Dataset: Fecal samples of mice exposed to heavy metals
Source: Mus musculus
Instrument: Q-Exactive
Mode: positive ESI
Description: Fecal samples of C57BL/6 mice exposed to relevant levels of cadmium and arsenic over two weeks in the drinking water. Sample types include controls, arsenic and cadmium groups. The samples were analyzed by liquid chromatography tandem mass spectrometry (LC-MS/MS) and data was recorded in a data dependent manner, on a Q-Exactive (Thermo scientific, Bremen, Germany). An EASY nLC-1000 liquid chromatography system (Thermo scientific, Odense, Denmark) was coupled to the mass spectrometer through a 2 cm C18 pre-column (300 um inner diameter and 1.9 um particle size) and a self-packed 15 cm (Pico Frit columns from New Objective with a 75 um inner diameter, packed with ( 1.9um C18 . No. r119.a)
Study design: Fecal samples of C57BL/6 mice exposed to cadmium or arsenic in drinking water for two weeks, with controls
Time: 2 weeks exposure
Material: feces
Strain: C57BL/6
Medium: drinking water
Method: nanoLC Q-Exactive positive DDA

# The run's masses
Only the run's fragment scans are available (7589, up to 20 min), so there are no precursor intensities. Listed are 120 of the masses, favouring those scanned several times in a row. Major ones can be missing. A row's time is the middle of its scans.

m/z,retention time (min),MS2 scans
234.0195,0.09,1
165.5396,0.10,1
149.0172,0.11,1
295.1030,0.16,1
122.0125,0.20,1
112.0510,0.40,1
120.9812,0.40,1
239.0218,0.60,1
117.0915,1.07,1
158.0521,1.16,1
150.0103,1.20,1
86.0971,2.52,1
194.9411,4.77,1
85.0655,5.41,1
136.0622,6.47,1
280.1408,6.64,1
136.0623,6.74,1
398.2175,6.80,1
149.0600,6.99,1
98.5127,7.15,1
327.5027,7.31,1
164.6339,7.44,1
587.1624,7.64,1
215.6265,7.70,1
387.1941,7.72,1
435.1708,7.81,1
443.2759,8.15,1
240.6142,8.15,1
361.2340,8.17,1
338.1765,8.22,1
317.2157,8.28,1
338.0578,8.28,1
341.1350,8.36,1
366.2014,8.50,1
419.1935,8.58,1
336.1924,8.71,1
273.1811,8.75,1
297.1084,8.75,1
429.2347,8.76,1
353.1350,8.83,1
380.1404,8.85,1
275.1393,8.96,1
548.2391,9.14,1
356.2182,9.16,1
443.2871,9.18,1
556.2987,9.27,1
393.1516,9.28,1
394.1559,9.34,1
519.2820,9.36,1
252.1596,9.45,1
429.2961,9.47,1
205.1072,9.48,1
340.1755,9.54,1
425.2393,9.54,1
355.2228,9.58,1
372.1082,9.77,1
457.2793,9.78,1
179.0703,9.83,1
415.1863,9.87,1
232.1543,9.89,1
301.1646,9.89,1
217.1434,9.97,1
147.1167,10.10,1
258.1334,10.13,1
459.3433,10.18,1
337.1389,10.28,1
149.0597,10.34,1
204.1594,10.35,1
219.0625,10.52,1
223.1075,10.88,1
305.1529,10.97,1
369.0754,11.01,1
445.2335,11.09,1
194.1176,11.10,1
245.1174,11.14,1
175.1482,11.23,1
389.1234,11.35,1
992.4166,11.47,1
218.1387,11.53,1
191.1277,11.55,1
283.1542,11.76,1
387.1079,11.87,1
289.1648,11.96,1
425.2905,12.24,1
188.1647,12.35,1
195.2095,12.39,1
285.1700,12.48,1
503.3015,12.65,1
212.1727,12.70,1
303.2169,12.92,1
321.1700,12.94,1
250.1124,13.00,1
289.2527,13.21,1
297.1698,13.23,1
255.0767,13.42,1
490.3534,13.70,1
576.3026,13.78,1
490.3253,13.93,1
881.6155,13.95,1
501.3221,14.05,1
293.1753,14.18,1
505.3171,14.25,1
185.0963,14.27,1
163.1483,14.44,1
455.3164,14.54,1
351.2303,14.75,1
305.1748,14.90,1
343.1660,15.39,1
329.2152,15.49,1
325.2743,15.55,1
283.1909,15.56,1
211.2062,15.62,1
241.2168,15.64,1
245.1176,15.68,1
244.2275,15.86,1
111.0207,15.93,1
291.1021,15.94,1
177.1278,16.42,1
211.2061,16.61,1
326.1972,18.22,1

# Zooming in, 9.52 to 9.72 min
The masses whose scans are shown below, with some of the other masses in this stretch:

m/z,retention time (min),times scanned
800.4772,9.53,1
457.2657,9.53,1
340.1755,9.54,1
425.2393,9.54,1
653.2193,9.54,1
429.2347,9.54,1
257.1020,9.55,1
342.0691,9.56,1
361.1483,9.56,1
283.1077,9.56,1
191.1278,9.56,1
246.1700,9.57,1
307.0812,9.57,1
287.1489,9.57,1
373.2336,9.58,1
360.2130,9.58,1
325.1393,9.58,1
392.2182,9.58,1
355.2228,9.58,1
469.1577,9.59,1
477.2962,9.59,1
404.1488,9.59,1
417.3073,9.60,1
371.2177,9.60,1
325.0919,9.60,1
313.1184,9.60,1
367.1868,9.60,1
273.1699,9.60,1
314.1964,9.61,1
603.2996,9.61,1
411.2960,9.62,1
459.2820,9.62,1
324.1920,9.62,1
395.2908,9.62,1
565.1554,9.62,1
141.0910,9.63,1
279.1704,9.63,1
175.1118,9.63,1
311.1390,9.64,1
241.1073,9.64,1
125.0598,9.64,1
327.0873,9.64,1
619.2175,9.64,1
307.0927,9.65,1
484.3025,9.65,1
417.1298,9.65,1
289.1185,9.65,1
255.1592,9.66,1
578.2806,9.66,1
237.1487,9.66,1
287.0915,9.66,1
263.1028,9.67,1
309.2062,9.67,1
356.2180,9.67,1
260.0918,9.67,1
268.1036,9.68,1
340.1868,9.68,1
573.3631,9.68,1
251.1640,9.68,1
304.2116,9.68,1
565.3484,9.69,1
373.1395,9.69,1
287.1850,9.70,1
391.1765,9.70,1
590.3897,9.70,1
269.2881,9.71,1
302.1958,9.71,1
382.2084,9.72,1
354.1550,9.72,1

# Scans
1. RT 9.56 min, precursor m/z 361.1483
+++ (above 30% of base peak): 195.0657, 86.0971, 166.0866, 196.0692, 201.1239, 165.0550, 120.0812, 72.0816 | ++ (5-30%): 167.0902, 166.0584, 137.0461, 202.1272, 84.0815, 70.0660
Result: C19H22NO6+; most likely C19H21NO6 as [M+H]+. No structure assigned. What was isolated is the M+1 isotope of that ion.

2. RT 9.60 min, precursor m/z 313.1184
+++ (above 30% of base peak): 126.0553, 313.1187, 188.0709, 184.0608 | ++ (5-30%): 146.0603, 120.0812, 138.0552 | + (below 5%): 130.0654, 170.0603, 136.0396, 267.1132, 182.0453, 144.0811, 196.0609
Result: C17H17N2O4+; most likely C17H16N2O4 as [M+H]+. No structure assigned.
Assigned peaks: 313.1187 = C17H17N2O4+ (precursor) | 188.0709 = C11H10NO2+ | 184.0608 = C8H10NO4+ | 170.0603 = C11H8NO+ | 146.0603 = C9H8NO+ | 138.0552 = C7H8NO2+ | 136.0396 = C7H6NO2+ | 130.0654 = C9H8N+ | 126.0553 = C6H8NO2+ | 120.0812 = C8H10N+
Ranked candidates for C17H16N2O4 [M+H]+: Calipyridone C, Cc1cc(O)cc(=O)n1C(Cc1c[nH]c2ccccc12)C(=O)O, p=50% | 2-(2,6-dihydroxyanilino)-3-(1H-indol-3-yl)propanoic acid, O=C(O)C(Cc1c[nH]c2ccccc12)Nc1c(O)cccc1O, p=3% | none of these, p=47%

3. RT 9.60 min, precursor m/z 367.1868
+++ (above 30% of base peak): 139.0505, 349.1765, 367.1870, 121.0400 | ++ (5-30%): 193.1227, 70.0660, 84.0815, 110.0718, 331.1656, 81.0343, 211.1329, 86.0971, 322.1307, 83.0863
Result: Best ion formula, uncertain: C18H27N2O6+.
Assigned peaks: 367.1870 = C18H27N2O6+ (precursor) | 349.1765 = C18H25N2O5+ | 331.1656 = C18H23N2O4+ | 322.1307 = C16H20NO6+ | 211.1329 = C12H19O3+ | 193.1227 = C12H17O2+ | 139.0505 = C6H7N2O2+ | 121.0400 = C6H5N2O+ | 86.0971 = C5H12N+ | 84.0815 = C5H10N+ | 83.0863 = C6H11+ | 81.0343 = C5H5O+ | 70.0660 = C4H8N+

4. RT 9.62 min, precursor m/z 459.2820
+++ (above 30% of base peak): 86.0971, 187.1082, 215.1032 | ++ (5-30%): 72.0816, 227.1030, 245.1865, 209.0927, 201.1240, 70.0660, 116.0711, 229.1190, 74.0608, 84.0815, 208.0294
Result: [M+H]+ of C21H38N4O7; a weak lead is CCC(C)C(N)C(=O)NC(CC(C)C)C(=O)NC(CC(=O)O)C(=O)NC(C(=O)O)C(C)C or something close to it. Class: Polypeptides.
Assigned peaks: 245.1865 = C12H25N2O3+ | 229.1190 = C10H17N2O4+ | 227.1030 = C10H15N2O4+ | 215.1032 = C9H15N2O4+ | 209.0927 = C10H13N2O3+ | 201.1240 = C9H17N2O3+ | 187.1082 = C8H15N2O3+ | 116.0711 = C5H10NO2+ | 86.0971 = C5H12N+ | 84.0815 = C5H10N+ | 74.0608 = C3H8NO+ | 72.0816 = C4H10N+ | 70.0660 = C4H8N+

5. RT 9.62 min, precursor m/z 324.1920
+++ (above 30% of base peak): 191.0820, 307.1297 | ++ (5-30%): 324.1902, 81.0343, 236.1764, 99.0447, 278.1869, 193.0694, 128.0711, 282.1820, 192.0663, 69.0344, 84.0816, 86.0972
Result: C16H26N3O4+; most likely C16H25N3O4 as [M+H]+. No structure assigned.
Assigned peaks: 324.1902 = C16H26N3O4+ (precursor) | 282.1820 = C14H24N3O3+ | 278.1869 = C15H24N3O2+ | 236.1764 = C13H22N3O+ | 192.0663 = C10H10NO3+ | 191.0820 = C10H11N2O2+ | 128.0711 = C6H10NO2+ | 99.0447 = C5H7O2+ | 86.0972 = C5H12N+ | 84.0816 = C5H10N+ | 81.0343 = C5H5O+ | 69.0344 = C4H5O+

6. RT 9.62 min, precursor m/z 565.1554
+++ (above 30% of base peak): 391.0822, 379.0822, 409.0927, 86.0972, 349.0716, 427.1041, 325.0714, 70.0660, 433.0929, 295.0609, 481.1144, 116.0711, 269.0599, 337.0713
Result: By mass alone: 116.0711 C5H10NO2+, 86.0972 C5H12N+, 70.0660 C4H8N+.

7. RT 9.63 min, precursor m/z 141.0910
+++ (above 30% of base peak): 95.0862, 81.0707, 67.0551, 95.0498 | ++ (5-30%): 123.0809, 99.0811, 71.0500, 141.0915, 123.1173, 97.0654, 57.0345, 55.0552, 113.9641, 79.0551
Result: C8H13O2+; most likely C8H12O2 as [M+H]+. No structure assigned.
Assigned peaks: 141.0915 = C8H13O2+ (precursor) | 123.0809 = C8H11O+ | 99.0811 = C6H11O+ | 97.0654 = C6H9O+ | 95.0862 = C7H11+ | 95.0498 = C6H7O+ | 81.0707 = C6H9+ | 79.0551 = C6H7+ | 71.0500 = C4H7O+ | 67.0551 = C5H7+ | 57.0345 = C3H5O+ | 55.0552 = C4H7+

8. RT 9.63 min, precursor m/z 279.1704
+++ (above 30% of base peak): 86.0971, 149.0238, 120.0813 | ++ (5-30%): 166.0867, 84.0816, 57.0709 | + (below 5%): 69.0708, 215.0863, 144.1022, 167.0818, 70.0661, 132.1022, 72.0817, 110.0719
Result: C15H22N2O3, [M+H]+: H-Leu-Phe-OH or an isomer (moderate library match). CC(C)CC(N)C(=O)NC(Cc1ccccc1)C(=O)O. Class: Organic acids and derivatives > Carboxylic acids and derivatives.
Assigned peaks: 166.0867 = C9H12NO2+ | 149.0238 = C8H5O3+ | 132.1022 = C6H14NO2+ | 120.0813 = C8H10N+ | 86.0971 = C5H12N+ | 84.0816 = C5H10N+ | 72.0817 = C4H10N+ | 70.0661 = C4H8N+ | 69.0708 = C5H9+

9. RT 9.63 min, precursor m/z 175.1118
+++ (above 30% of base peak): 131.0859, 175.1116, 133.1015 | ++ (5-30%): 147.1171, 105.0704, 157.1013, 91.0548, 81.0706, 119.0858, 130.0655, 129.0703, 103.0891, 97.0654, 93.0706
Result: The ion is C12H15O+.
Assigned peaks: 175.1116 = C12H15O+ (precursor) | 157.1013 = C12H13+ | 147.1171 = C11H15+ | 133.1015 = C10H13+ | 131.0859 = C10H11+ | 129.0703 = C10H9+ | 119.0858 = C9H11+ | 105.0704 = C8H9+ | 97.0654 = C6H9O+ | 93.0706 = C7H9+ | 91.0548 = C7H7+ | 81.0706 = C6H9+

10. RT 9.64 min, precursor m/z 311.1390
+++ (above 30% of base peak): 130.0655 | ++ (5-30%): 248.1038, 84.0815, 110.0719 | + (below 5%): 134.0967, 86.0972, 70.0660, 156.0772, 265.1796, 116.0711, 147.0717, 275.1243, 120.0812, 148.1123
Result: Best ion formula, uncertain: C18H19N2O3+. The call may need more than this one scan.
Assigned peaks: 134.0967 = C9H12N+ | 130.0655 = C9H8N+ | 84.0815 = C5H10N+

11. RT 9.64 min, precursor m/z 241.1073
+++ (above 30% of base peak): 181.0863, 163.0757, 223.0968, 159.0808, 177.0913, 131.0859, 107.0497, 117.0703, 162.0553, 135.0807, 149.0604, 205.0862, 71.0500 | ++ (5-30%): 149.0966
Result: Ion C12H17O5+; neutral C12H16O5, RDBE 5; structure open.
Assigned peaks: 223.0968 = C12H15O4+ | 205.0862 = C12H13O3+ | 181.0863 = C10H13O3+ | 177.0913 = C11H13O2+ | 163.0757 = C10H11O2+ | 159.0808 = C11H11O+ | 149.0966 = C10H13O+ | 149.0604 = C9H9O2+ | 135.0807 = C9H11O+ | 131.0859 = C10H11+ | 117.0703 = C9H9+ | 107.0497 = C7H7O+ | 71.0500 = C4H7O+

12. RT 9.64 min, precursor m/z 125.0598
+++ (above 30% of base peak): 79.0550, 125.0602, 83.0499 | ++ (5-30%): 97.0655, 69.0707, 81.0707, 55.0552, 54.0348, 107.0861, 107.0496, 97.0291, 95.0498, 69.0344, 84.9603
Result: The ion is C7H9O2+.
Assigned peaks: 125.0602 = C7H9O2+ (precursor) | 107.0496 = C7H7O+ | 97.0655 = C6H9O+ | 97.0291 = C5H5O2+ | 95.0498 = C6H7O+ | 83.0499 = C5H7O+ | 81.0707 = C6H9+ | 79.0550 = C6H7+ | 69.0707 = C5H9+ | 69.0344 = C4H5O+ | 55.0552 = C4H7+

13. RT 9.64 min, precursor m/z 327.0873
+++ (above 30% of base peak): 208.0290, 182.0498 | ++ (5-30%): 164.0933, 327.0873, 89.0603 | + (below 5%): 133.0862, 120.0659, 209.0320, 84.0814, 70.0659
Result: [M+H]+ of C11H14N6O4S; best candidate, uncertain: CSc1nc(NC(=O)NC(C(=O)O)C(C)O)c2[nH]cnc2n1.
Assigned peaks: 327.0873 = C11H15N6O4S+ (precursor) | 208.0290 = C7H6N5OS+ | 89.0603 = C4H9O2+
Ranked candidates for C11H14N6O4S [M+H]+: CSc1nc(NC(=O)NC(C(=O)O)C(C)O)c2[nH]cnc2n1, p=56% | none of these, p=44%

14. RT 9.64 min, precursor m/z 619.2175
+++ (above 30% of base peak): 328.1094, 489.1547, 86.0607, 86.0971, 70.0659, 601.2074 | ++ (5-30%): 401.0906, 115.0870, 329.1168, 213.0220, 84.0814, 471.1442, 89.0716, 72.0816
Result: Mass differences fit H2O to 601.2074. By mass alone: 115.0870 C5H11N2O+, 89.0716 C3H9N2O+, 86.0971 C5H12N+, 86.0607 C4H8NO+, 84.0814 C5H10N+, 72.0816 C4H10N+, 70.0659 C4H8N+.

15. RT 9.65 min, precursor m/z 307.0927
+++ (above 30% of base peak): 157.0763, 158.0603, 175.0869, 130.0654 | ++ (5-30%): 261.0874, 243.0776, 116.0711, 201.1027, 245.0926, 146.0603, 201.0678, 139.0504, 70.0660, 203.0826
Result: C14H15N2O6+; most likely C14H14N2O6 as [M+H]+. No structure assigned.
Assigned peaks: 261.0874 = C13H13N2O4+ | 245.0926 = C13H13N2O3+ | 243.0776 = C13H11N2O3+ | 203.0826 = C11H11N2O2+ | 201.1027 = C12H13N2O+ | 175.0869 = C10H11N2O+ | 158.0603 = C10H8NO+ | 157.0763 = C10H9N2+ | 146.0603 = C9H8NO+ | 139.0504 = C6H7N2O2+ | 130.0654 = C9H8N+ | 116.0711 = C5H10NO2+ | 70.0660 = C4H8N+

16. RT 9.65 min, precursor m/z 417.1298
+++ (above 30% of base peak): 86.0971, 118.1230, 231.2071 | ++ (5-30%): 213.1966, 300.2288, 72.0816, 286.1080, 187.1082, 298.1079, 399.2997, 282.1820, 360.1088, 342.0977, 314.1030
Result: By mass alone: 118.1230 C6H16NO+, 86.0971 C5H12N+, 72.0816 C4H10N+.

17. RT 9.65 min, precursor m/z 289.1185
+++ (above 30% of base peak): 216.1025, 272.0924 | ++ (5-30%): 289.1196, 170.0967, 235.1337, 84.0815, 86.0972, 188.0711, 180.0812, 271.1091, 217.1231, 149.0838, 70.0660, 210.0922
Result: C15H17N2O4+; most likely C15H16N2O4 as [M+H]+. No structure assigned.
Assigned peaks: 289.1196 = C15H17N2O4+ (precursor) | 272.0924 = C15H14NO4+ | 271.1091 = C15H15N2O3+ | 217.1231 = C14H17O2+ | 216.1025 = C13H14NO2+ | 210.0922 = C14H12NO+ | 188.0711 = C11H10NO2+ | 180.0812 = C13H10N+ | 170.0967 = C12H12N+ | 86.0972 = C5H12N+ | 84.0815 = C5H10N+ | 70.0660 = C4H8N+
Ranked candidates for C15H16N2O4 [M+H]+: O=C(O)CCC1NC(C(=O)O)Cc2c1[nH]c1ccccc21, p=38% | none of these, p=62%

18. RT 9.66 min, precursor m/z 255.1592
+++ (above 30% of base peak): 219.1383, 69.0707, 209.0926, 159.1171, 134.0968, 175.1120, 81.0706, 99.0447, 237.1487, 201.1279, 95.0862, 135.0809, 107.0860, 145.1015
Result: Mass differences fit H2O to 237.1487, 2 H2O to 219.1383, 3 H2O to 201.1279. By mass alone: 134.0968 C9H12N+, 107.0860 C8H11+, 99.0447 C5H7O2+, 95.0862 C7H11+, 81.0706 C6H9+, 69.0707 C5H9+.

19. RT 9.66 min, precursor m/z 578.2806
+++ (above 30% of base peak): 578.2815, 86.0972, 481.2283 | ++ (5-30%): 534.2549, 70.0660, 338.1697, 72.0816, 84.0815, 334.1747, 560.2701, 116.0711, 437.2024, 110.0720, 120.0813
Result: C25H41N5NaO9+; most likely C25H41N5O9 as [M+Na]+. No structure assigned. Class: Polypeptides.
Assigned peaks: 578.2815 = C25H41N5NaO9+ (precursor) | 560.2701 = C25H39N5NaO8+ | 534.2549 = C23H37N5NaO8+ | 481.2283 = C20H34N4NaO8+ | 437.2024 = C18H30N4NaO7+ | 120.0813 = C8H10N+ | 116.0711 = C5H10NO2+ | 110.0720 = C5H8N3+ | 86.0972 = C5H12N+ | 84.0815 = C5H10N+ | 72.0816 = C4H10N+ | 70.0660 = C4H8N+

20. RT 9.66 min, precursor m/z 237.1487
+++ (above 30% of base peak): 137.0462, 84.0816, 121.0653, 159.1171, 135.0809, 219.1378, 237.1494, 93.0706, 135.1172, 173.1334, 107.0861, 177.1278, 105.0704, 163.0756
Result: Mass differences fit H2O to 219.1378, C2H4O2 to 177.1278, CH2O2 + H2O to 173.1334. By mass alone: 173.1334 C13H17+, 159.1171 C12H15+, 135.1172 C10H15+, 121.0653 C8H9O+, 107.0861 C8H11+, 105.0704 C8H9+, 93.0706 C7H9+, 84.0816 C5H10N+.

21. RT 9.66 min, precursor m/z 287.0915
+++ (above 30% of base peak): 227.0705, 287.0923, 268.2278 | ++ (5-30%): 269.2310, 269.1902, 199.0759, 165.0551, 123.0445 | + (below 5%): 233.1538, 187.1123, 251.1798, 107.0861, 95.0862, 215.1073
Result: Best ion formula, uncertain: C16H15O5+. This scan alone may not settle the call.
Assigned peaks: 287.0923 = C16H15O5+ (precursor) | 227.0705 = C14H11O3+ | 199.0759 = C13H11O2+ | 187.1123 = C13H15O+ | 165.0551 = C9H9O3+ | 123.0445 = C7H7O2+ | 107.0861 = C8H11+

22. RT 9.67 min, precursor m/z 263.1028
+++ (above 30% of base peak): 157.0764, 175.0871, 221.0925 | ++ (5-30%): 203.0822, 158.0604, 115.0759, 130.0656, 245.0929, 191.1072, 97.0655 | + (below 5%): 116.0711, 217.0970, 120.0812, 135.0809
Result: C13H15N2O4+; most likely C13H14N2O4 as [M+H]+. No structure assigned.
Assigned peaks: 245.0929 = C13H13N2O3+ | 221.0925 = C11H13N2O3+ | 203.0822 = C11H11N2O2+ | 191.1072 = C12H15O2+ | 175.0871 = C10H11N2O+ | 158.0604 = C10H8NO+ | 157.0764 = C10H9N2+ | 135.0809 = C9H11O+ | 130.0656 = C9H8N+ | 120.0812 = C8H10N+ | 116.0711 = C5H10NO2+ | 115.0759 = C6H11O2+ | 97.0655 = C6H9O+
Ranked candidates for C13H14N2O4 [M+H]+: CC(=O)N1C(C(=O)O)CC2(O)c3ccccc3NC12, p=22% | 2-acetamido-3-(2-oxo-1,3-dihydroindol-3-yl)propanoic acid, CC(=O)NC(CC1C(=O)Nc2ccccc21)C(=O)O, p=6% | 2-[acetyl(hydroxy)amino]-3-(1H-indol-3-yl)propanoic acid, CC(=O)N(O)C(Cc1c[nH]c2ccccc12)C(=O)O, p=3% | none of these, p=69%

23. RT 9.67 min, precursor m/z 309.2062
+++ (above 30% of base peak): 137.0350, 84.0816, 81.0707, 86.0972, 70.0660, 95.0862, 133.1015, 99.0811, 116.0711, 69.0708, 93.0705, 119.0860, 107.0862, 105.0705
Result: By mass alone: 133.1015 C10H13+, 119.0860 C9H11+, 116.0711 C5H10NO2+, 107.0862 C8H11+, 105.0705 C8H9+, 99.0811 C6H11O+, 95.0862 C7H11+, 93.0705 C7H9+, 86.0972 C5H12N+, 84.0816 C5H10N+, 81.0707 C6H9+, 70.0660 C4H8N+, 69.0708 C5H9+.

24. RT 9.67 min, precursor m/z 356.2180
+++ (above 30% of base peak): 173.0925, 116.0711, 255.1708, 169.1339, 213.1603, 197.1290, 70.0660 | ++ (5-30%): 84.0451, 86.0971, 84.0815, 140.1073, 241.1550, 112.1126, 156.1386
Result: Best ion formula, uncertain: C17H30N3O5+.
Assigned peaks: 255.1708 = C13H23N2O3+ | 241.1550 = C12H21N2O3+ | 213.1603 = C11H21N2O2+ | 197.1290 = C10H17N2O2+ | 173.0925 = C7H13N2O3+ | 169.1339 = C9H17N2O+ | 156.1386 = C9H18NO+ | 140.1073 = C8H14NO+ | 116.0711 = C5H10NO2+ | 112.1126 = C7H14N+ | 86.0971 = C5H12N+ | 84.0815 = C5H10N+ | 84.0451 = C4H6NO+ | 70.0660 = C4H8N+

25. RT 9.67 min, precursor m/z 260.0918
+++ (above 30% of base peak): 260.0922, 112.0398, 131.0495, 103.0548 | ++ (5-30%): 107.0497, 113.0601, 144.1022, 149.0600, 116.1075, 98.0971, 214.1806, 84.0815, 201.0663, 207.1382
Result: Best ion formula, uncertain: C14H14NO4+. This scan alone may not settle the call.
Assigned peaks: 260.0922 = C14H14NO4+ (precursor) | 149.0600 = C9H9O2+ | 131.0495 = C9H7O+ | 113.0601 = C6H9O2+ | 112.0398 = C5H6NO2+ | 107.0497 = C7H7O+ | 103.0548 = C8H7+

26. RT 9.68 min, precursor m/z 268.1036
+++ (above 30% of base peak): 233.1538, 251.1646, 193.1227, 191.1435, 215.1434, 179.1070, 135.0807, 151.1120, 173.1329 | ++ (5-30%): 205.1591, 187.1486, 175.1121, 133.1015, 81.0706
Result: Unassigned.

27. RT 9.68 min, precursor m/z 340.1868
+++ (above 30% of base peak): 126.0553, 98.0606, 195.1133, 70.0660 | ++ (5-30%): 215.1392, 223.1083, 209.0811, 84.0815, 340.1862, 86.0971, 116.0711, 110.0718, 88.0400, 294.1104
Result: C16H26N3O5+; most likely C16H25N3O5 as [M+H]+. No structure assigned.
Assigned peaks: 340.1862 = C16H26N3O5+ (precursor) | 223.1083 = C11H15N2O3+ | 215.1392 = C10H19N2O3+ | 209.0811 = C11H13O4+ | 195.1133 = C10H15N2O2+ | 126.0553 = C6H8NO2+ | 116.0711 = C5H10NO2+ | 110.0718 = C5H8N3+ | 98.0606 = C5H8NO+ | 88.0400 = C3H6NO2+ | 86.0971 = C5H12N+ | 84.0815 = C5H10N+ | 70.0660 = C4H8N+
Ranked candidates for C16H25N3O5 [M+H]+: CC(C)C(NC(=O)C1CCCN1C(=O)C1CCCN1C=O)C(=O)O (in silico), p=9% | CC(C)C(NC(=O)C1CCCN1C=O)C(=O)N1CCCC1C(=O)O (in silico), p=3% | none of these, p=88%

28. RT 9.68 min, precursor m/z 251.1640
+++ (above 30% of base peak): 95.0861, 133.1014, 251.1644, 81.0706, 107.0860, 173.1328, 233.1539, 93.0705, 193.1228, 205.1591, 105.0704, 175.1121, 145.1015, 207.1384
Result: The ion is C15H23O3+.
Assigned peaks: 251.1644 = C15H23O3+ (precursor) | 233.1539 = C15H21O2+ | 207.1384 = C13H19O2+ | 205.1591 = C14H21O+ | 193.1228 = C12H17O2+ | 175.1121 = C12H15O+ | 173.1328 = C13H17+ | 145.1015 = C11H13+ | 133.1014 = C10H13+ | 107.0860 = C8H11+ | 105.0704 = C8H9+ | 95.0861 = C7H11+ | 93.0705 = C7H9+ | 81.0706 = C6H9+

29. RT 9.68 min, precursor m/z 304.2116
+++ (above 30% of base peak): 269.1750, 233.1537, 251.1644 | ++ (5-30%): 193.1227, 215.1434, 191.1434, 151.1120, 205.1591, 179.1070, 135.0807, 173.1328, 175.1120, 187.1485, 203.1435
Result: C15H30NO5+; most likely C15H26O5 as [M+NH4]+. No structure assigned.
Assigned peaks: 269.1750 = C15H25O4+ | 251.1644 = C15H23O3+ | 233.1537 = C15H21O2+ | 215.1434 = C15H19O+ | 205.1591 = C14H21O+ | 203.1435 = C14H19O+ | 193.1227 = C12H17O2+ | 191.1434 = C13H19O+ | 187.1485 = C14H19+ | 175.1120 = C12H15O+ | 173.1328 = C13H17+ | 151.1120 = C10H15O+ | 135.0807 = C9H11O+

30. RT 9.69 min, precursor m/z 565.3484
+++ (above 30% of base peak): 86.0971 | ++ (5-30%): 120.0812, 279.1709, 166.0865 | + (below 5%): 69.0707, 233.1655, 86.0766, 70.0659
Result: By mass alone: 120.0812 C8H10N+, 86.0971 C5H12N+. Ranked ion formulas (unconfirmed): C30H49N2O8+ 0.46.

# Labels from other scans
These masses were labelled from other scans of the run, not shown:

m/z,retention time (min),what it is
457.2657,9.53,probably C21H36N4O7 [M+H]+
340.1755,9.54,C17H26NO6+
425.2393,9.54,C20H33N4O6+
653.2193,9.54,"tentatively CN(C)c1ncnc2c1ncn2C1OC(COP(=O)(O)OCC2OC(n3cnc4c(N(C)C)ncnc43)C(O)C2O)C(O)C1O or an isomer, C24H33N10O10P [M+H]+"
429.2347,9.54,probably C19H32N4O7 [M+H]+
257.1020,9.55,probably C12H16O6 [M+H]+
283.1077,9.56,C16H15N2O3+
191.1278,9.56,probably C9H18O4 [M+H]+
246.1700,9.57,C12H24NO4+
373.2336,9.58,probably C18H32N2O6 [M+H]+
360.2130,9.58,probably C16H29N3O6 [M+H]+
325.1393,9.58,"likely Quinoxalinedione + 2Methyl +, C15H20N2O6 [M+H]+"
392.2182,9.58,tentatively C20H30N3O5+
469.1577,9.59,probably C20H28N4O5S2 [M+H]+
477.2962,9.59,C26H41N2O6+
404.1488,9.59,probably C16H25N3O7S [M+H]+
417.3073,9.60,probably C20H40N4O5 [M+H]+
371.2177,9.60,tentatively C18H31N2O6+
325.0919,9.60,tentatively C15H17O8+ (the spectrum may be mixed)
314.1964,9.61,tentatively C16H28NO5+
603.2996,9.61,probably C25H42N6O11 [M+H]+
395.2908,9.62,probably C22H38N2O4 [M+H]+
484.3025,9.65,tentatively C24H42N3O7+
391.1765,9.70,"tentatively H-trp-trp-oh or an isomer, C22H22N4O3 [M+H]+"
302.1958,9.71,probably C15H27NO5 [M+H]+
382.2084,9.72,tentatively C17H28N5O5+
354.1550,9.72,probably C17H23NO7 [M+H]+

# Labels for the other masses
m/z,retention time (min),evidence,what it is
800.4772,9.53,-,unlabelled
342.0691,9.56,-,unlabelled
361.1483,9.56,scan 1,perhaps an isotope peak of C19H22NO6+
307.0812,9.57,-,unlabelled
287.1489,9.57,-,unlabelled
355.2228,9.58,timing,probably [M+H-H2O]+ of the molecule that gives 373.2336 (C18H32N2O6)
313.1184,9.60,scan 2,probably C17H16N2O4 [M+H]+
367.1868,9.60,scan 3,tentatively C18H27N2O6+
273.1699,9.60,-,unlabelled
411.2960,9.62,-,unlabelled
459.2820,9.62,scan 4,"tentatively CCC(C)C(N)C(=O)NC(CC(C)C)C(=O)NC(CC(=O)O)C(=O)NC(C(=O)O)C(C)C or an isomer, C21H38N4O7 [M+H]+"
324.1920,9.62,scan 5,probably C16H25N3O4 [M+H]+
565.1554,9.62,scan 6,unlabelled
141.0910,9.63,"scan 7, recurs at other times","probably C8H12O2 [M+H]+ (perhaps background, or a peak's tail)"
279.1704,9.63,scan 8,"tentatively H-Leu-Phe-OH or an isomer, C15H22N2O3 [M+H]+"
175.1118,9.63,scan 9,C12H15O+
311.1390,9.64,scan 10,tentatively C18H19N2O3+
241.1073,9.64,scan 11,C12H17O5+
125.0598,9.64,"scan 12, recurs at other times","C7H9O2+ (perhaps background, or a peak's tail)"
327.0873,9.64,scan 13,"tentatively CSc1nc(NC(=O)NC(C(=O)O)C(C)O)c2[nH]cnc2n1, C11H14N6O4S [M+H]+"
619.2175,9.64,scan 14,unlabelled
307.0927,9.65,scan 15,probably C14H14N2O6 [M+H]+
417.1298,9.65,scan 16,unlabelled
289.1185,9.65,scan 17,probably C15H16N2O4 [M+H]+
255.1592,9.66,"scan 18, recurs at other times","unlabelled (perhaps background, or a peak's tail)"
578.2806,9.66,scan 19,probably C25H41N5O9 [M+Na]+
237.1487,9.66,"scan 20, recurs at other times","unlabelled (perhaps background, or a peak's tail)"
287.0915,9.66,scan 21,tentatively C16H15O5+
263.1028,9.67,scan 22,probably C13H14N2O4 [M+H]+
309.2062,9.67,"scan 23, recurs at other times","unlabelled (perhaps background, or a peak's tail)"
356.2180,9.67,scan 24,tentatively C17H30N3O5+
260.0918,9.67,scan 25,tentatively C14H14NO4+
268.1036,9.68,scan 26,unlabelled
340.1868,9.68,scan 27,probably C16H25N3O5 [M+H]+
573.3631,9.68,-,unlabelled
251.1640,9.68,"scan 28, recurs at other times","C15H23O3+ (perhaps background, or a peak's tail)"
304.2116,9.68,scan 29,probably C15H26O5 [M+NH4]+
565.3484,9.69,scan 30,unlabelled
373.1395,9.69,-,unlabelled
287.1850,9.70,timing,probably [M+H]+ of the molecule that gives 304.2116 (C15H26O5)
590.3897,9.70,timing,probably [2M+NH4]+ of the molecule that gives 304.2116 (C15H26O5)
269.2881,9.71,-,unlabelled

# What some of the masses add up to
- At 9.58 min, 2 masses probably come from one molecule, C18H32N2O6: 373.2336 [M+H]+ and 355.2228 [M+H-H2O]+.
- At 9.68 min, 3 masses probably come from one molecule, C15H26O5: 304.2116 [M+NH4]+, 287.1850 [M+H]+ and 590.3897 [2M+NH4]+.